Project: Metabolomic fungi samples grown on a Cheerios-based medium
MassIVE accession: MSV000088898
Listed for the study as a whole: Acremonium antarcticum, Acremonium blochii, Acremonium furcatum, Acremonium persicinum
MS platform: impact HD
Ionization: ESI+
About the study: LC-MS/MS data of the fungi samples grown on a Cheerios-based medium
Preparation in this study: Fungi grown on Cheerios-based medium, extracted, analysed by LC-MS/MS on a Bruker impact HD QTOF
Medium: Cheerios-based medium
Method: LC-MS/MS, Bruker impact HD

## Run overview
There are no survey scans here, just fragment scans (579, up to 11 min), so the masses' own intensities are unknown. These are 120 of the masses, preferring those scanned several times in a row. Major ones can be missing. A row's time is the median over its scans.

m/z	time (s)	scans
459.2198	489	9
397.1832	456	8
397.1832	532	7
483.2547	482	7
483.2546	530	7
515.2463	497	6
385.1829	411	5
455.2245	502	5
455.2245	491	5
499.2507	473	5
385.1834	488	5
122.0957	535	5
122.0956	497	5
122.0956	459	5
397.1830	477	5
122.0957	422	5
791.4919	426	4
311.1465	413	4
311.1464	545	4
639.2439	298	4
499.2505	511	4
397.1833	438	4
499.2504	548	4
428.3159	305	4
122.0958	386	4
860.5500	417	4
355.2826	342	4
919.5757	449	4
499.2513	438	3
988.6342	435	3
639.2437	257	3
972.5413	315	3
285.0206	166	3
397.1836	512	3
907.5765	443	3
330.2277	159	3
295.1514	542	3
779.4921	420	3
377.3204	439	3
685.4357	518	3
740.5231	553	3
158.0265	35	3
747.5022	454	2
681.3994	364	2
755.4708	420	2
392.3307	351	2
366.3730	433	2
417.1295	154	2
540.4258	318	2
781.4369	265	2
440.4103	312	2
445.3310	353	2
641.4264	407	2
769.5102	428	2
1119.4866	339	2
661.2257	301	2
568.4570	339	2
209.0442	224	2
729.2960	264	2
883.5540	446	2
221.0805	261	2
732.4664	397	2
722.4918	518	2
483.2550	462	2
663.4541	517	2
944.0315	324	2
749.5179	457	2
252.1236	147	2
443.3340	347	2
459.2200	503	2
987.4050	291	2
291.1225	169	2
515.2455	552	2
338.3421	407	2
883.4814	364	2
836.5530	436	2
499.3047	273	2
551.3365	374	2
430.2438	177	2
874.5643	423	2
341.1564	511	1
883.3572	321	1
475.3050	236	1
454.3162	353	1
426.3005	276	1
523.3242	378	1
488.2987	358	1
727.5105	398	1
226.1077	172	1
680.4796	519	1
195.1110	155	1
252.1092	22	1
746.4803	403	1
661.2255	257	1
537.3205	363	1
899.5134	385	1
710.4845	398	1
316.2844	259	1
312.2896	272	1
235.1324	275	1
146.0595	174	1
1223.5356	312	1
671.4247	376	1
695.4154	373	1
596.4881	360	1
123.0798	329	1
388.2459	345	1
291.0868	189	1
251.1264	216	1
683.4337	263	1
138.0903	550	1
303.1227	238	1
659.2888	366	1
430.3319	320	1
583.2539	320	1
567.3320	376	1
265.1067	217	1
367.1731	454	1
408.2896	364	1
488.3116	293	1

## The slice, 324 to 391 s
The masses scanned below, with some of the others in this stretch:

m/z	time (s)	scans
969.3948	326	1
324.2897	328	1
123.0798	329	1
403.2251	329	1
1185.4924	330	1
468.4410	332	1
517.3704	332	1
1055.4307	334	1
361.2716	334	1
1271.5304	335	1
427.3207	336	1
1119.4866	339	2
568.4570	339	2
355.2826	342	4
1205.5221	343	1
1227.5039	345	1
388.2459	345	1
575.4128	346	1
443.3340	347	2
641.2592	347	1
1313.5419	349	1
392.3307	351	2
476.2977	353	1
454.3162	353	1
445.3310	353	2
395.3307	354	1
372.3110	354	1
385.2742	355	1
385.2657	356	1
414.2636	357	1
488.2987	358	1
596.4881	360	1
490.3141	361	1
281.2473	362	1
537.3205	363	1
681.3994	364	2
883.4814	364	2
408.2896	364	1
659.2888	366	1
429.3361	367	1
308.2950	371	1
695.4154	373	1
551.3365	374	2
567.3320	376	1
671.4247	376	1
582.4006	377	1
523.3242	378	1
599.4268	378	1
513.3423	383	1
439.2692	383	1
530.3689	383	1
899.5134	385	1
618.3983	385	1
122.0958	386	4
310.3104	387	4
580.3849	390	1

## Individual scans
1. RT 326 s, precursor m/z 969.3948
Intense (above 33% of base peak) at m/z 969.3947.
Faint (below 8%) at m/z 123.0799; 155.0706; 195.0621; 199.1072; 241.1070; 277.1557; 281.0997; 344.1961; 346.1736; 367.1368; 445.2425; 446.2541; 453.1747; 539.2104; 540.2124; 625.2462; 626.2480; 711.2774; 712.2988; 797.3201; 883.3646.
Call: Ion C44H66NaO22+, likely [M+Na]+ of C44H66O22; structure open.
Chance of each structure for C44H66O22 [M+Na]+:
  CC1CC(=O)OC(C)CC(=O)OC(C)CC(=O)OC(C)CC(=O)OC(C)CC(=O)OC(C)CC(=O)OC(C)CC(=O)OC(C)CC(=O)OC(C)CC(=O)OC(C)CC(=O)OC(C)CC(=O)O1 (in silico): 18%
  other: 82%

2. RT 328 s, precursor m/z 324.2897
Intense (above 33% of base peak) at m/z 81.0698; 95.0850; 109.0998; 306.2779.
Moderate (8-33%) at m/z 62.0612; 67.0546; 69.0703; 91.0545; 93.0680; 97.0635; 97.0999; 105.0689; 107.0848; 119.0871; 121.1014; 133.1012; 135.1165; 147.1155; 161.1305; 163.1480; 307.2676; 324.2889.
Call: The ion is C20H38NO2+.

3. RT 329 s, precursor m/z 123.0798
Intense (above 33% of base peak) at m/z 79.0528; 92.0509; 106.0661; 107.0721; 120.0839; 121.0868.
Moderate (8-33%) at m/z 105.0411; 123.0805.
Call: Best ion formula, uncertain: C8H11O+. A better scan would help confirm this.

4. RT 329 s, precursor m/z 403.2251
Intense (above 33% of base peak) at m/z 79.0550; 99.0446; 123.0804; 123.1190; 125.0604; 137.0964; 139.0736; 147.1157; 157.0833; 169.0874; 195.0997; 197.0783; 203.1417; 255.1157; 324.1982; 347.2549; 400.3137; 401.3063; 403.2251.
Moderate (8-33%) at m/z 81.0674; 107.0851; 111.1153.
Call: Fragments with one fitting formula: 137.0964 C9H13O+, 125.0604 C7H9O2+, 111.1153 C8H15+, 99.0446 C5H7O2+, 79.0550 C6H7+. Formula: undetermined. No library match.

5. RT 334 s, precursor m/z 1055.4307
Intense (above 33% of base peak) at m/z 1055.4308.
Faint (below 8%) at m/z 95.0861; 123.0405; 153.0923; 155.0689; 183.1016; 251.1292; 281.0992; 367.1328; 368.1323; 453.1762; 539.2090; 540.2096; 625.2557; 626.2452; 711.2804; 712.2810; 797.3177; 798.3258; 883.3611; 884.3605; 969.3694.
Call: Fragments with one fitting formula: 95.0861 C7H11+. Formula: undetermined. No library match.

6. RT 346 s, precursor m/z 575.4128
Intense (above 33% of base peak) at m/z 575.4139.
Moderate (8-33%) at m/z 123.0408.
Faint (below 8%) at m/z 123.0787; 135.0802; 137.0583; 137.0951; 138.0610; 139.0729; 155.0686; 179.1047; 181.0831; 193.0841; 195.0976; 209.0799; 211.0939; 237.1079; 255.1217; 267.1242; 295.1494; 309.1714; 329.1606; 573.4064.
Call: Formula: undetermined. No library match.

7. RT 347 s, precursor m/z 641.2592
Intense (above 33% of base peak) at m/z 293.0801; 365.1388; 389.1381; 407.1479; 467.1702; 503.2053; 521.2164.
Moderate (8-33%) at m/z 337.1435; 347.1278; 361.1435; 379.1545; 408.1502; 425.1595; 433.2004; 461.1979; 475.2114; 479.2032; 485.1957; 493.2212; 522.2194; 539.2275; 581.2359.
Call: Precursor loses C2H4O2 to 581.2359, C6H10O5 to 479.2032. Ion C34H41O12+, likely [M+H]+ of C34H40O12; structure open.
Chance of each structure for C34H40O12 [M+H]+:
  Cochliodone J, CC(=O)OC1(C)C(=O)C2=C(CC3(CCCC(C)O3)OC2)C(=C2C(=O)C(C)(OC(C)=O)C(=O)C3=C2CC2(CCCC(C)O2)OC3)C1=O: 35%
  CC(=O)OC1(C)C(=O)C2=COC(CCCC(C)O)=CC2=C(C2=C3CC4(CCCC(C)O4)OC=C3C(O)C(C)(OC(C)=O)C2=O)C1=O (in silico): 3%
  other: 62%

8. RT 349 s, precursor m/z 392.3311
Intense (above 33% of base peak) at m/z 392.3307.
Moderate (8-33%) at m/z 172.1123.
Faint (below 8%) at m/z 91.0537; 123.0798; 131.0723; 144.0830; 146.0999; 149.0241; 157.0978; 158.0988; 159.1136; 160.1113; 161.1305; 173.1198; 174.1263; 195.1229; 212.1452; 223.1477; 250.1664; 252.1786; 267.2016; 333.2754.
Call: Fragments with one fitting formula: 172.1123 C12H14N+, 160.1113 C11H14N+, 91.0537 C7H7+. Formula: undetermined. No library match.

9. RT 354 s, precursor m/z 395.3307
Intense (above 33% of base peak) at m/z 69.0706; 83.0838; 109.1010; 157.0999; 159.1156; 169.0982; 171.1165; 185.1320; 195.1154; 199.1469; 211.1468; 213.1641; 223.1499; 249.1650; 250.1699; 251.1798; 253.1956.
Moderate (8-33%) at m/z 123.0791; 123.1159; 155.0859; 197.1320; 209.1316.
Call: The ion is C28H43O+. Likely class: Steroids and steroid derivatives.
Chance of each structure:
  Cerevisterol, CC(C)C(C)C=CC(C)C1CCC2C3=CC(O)C4(O)CC(O)CCC4(C)C3CCC21C as [M+H-2H2O]+: 17%
  ergosta-5,7,22,24(28)-tetraen-3beta-ol, C=C(C=CC(C)C1CCC2C3=CC=C4CC(O)CCC4(C)C3CCC21C)C(C)C as [M+H]+: 14%
  2beta,3beta,12alpha-trihydroxyergosta-7,22-diene, CC(C)C(C)C=CC(C)C1CCC2C3=CCC4CC(O)C(O)CC4(C)C3CC(O)C21C as [M+H-2H2O]+: 6%
  other: 63%

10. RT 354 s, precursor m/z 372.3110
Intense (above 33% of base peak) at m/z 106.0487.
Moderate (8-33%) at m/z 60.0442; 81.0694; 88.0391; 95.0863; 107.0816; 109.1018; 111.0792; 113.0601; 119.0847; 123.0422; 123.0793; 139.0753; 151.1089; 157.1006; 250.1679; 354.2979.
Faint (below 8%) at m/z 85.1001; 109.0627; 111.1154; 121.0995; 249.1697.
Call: The ion is C21H42NO4+.

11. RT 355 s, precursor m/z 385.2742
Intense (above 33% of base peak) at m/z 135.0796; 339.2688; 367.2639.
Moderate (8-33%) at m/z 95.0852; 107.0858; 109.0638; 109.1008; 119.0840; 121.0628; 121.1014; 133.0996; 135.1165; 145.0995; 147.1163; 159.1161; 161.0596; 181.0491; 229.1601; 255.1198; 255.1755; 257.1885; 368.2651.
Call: The ion is C25H37O3+.

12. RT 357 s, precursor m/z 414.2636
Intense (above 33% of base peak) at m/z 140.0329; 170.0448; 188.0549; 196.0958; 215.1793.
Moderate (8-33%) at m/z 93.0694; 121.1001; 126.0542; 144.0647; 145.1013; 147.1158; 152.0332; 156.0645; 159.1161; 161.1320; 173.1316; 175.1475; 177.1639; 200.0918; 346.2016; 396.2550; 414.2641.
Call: Precursor loses C5H8 to 346.2016. Ion C25H36NO4+, likely [M+H]+ of C25H35NO4; structure open.
Chance of each structure for C25H35NO4 [M+H]+:
  Phomasetin, CC=CC=CC1C(C)=CC2CC(C)CCC2C1(C)C(O)=C1C(=O)C(CO)N(C)C1=O: 48%
  Coniosetin, CC=CC=CC1C(C)=CC2CC(C)CCC2C1(C)C(O)=C1C(=O)C(C(C)O)N=C1O: 16%
  other: 36%

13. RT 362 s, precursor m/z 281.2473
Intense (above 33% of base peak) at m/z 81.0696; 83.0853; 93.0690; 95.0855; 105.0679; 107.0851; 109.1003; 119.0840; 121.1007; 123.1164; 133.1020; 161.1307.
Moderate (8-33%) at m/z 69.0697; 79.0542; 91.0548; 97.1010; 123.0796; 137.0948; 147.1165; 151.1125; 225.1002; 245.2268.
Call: The ion is C18H33O2+. Likely class: Fatty Acyls.

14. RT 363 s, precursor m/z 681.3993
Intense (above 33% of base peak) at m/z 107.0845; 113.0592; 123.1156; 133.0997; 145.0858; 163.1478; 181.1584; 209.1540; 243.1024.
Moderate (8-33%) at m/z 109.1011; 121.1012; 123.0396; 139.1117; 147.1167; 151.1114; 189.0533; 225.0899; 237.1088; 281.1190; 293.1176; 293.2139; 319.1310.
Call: Fragments with one fitting formula: 163.1478 C12H19+, 147.1167 C11H15+, 121.1012 C9H13+, 109.1011 C8H13+. Formula: undetermined. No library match.

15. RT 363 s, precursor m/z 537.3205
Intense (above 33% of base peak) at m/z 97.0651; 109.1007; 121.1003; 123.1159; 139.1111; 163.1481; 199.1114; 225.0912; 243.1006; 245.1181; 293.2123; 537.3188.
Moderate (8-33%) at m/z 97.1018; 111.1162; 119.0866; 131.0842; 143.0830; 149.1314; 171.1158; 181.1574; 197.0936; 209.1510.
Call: Fragments with one fitting formula: 163.1481 C12H19+, 111.1162 C8H15+, 109.1007 C8H13+, 97.1018 C7H13+, 97.0651 C6H9O+. Formula: undetermined. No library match.

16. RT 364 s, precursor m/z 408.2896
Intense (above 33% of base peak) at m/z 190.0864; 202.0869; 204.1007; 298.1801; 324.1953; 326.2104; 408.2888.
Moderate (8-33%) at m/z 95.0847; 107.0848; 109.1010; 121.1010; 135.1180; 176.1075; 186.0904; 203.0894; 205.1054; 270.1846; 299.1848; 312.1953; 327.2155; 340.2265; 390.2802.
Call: Best ion formula, uncertain: C27H38NO2+.

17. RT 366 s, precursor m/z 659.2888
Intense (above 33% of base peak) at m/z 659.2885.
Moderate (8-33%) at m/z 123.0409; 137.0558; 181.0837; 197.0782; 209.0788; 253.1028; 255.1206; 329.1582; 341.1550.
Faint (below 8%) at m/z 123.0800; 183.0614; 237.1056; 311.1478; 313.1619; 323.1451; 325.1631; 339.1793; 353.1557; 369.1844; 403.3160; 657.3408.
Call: Formula: undetermined. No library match.

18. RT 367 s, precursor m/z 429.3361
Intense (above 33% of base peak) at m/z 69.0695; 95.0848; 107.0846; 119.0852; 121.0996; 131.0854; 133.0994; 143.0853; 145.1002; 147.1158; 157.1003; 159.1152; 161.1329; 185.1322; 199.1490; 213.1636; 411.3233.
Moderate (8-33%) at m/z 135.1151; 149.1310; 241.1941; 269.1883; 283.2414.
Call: Level 3: related to the [M+H]+ ion of Ergosterol, CC(C)C(C)C=CC(C)C1CCC2C3=CC=C4CC(O)CCC4(C)C3CCC21C, with +O2 (+31.9898 Da). (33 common, 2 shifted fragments) Ion C28H45O3+, neutral C28H44O3. The link is tentative.

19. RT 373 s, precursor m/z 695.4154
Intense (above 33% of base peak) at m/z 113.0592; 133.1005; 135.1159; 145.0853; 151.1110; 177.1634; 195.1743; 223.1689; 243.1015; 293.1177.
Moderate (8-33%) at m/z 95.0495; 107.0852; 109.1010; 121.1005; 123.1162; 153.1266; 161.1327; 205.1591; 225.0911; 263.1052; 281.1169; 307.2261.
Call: The ion is C41H59O9+.

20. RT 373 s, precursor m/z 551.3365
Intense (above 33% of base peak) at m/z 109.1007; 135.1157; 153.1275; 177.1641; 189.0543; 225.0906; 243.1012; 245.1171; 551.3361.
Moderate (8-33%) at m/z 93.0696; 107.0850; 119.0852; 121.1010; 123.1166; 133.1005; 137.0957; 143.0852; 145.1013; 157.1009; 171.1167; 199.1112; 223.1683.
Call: Ion C34H47O6+, likely [M+H]+ of C34H46O6; structure open.

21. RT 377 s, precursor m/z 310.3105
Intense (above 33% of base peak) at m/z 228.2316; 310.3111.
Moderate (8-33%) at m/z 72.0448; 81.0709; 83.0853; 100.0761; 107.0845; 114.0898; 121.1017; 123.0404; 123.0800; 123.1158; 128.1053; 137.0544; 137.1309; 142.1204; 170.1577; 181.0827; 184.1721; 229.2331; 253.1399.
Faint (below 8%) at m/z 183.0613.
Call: The ion is C20H40NO+.

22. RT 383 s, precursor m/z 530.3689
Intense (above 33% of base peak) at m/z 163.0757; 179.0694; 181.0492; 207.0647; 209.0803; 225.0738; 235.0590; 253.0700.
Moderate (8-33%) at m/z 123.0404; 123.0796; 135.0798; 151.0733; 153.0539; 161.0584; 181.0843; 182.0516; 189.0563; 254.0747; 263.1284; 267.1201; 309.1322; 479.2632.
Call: Ion C28H52NO8+, likely [M+NH4]+ of C28H48O8; structure open.

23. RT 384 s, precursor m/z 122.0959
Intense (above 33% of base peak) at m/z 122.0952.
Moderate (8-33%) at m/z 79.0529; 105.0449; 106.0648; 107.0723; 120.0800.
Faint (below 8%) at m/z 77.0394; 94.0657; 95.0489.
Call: The ion is C8H12N+.

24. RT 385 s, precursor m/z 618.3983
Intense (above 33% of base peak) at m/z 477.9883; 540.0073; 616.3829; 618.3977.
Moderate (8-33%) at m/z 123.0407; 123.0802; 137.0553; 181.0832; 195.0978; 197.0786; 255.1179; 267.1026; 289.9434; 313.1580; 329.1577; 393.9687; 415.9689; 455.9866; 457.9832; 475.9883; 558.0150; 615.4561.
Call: Formula: undetermined. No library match.

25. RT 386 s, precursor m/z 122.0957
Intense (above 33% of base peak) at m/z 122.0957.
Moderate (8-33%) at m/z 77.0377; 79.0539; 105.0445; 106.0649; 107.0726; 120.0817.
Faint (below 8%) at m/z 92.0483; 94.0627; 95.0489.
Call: The ion is C8H12N+.

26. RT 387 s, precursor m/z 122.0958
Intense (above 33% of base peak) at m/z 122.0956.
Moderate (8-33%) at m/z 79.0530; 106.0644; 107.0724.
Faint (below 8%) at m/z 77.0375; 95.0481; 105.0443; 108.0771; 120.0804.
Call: The ion is C8H12N+.

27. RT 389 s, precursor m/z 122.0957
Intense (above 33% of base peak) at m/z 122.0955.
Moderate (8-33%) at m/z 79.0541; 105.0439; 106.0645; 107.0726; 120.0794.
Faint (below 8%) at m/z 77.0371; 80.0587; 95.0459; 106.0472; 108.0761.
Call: The ion is C8H12N+. Likely class: Pyridines and derivatives.

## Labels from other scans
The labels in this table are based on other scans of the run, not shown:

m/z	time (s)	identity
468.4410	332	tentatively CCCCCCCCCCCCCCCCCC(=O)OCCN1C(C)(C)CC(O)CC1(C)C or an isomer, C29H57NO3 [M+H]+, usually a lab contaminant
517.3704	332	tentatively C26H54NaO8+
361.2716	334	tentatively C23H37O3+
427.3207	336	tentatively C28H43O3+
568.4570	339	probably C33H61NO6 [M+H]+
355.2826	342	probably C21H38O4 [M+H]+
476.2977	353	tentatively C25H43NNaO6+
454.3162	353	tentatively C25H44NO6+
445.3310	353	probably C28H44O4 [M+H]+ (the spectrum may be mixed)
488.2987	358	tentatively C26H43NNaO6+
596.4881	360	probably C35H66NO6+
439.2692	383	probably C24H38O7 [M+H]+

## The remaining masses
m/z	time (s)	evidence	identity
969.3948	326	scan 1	probably C44H66O22 [M+Na]+
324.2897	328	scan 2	C20H38NO2+
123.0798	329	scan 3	tentatively C8H11O+
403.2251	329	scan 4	no label
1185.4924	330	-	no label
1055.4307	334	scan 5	no label
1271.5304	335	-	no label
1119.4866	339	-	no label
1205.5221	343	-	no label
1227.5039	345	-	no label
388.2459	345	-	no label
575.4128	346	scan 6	no label
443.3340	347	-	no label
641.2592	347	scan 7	probably C34H40O12 [M+H]+
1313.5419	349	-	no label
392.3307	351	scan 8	no label
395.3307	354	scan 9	C28H43O+
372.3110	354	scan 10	C21H42NO4+
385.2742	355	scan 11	C25H37O3+
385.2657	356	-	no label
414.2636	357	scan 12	probably C25H35NO4 [M+H]+
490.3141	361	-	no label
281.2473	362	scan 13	C18H33O2+
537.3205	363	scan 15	no label
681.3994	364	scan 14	no label
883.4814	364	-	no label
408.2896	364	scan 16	tentatively C27H38NO2+
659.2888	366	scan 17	no label
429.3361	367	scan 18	probably C28H44O3 [M+H]+
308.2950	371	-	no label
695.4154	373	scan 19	C41H59O9+
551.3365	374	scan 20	probably C34H46O6 [M+H]+
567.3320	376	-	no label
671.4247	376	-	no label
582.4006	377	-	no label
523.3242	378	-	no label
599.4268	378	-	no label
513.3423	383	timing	probably [M+H]+ of the molecule that gives 530.3689 (C28H48O8)
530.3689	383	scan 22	probably C28H48O8 [M+NH4]+
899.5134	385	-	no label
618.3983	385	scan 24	no label
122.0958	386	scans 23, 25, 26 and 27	C8H12N+
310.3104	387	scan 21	C20H40NO+
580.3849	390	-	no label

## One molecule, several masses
- At 383 s, 2 masses probably come from one molecule, C28H48O8: 530.3689 [M+NH4]+ and 513.3423 [M+H]+.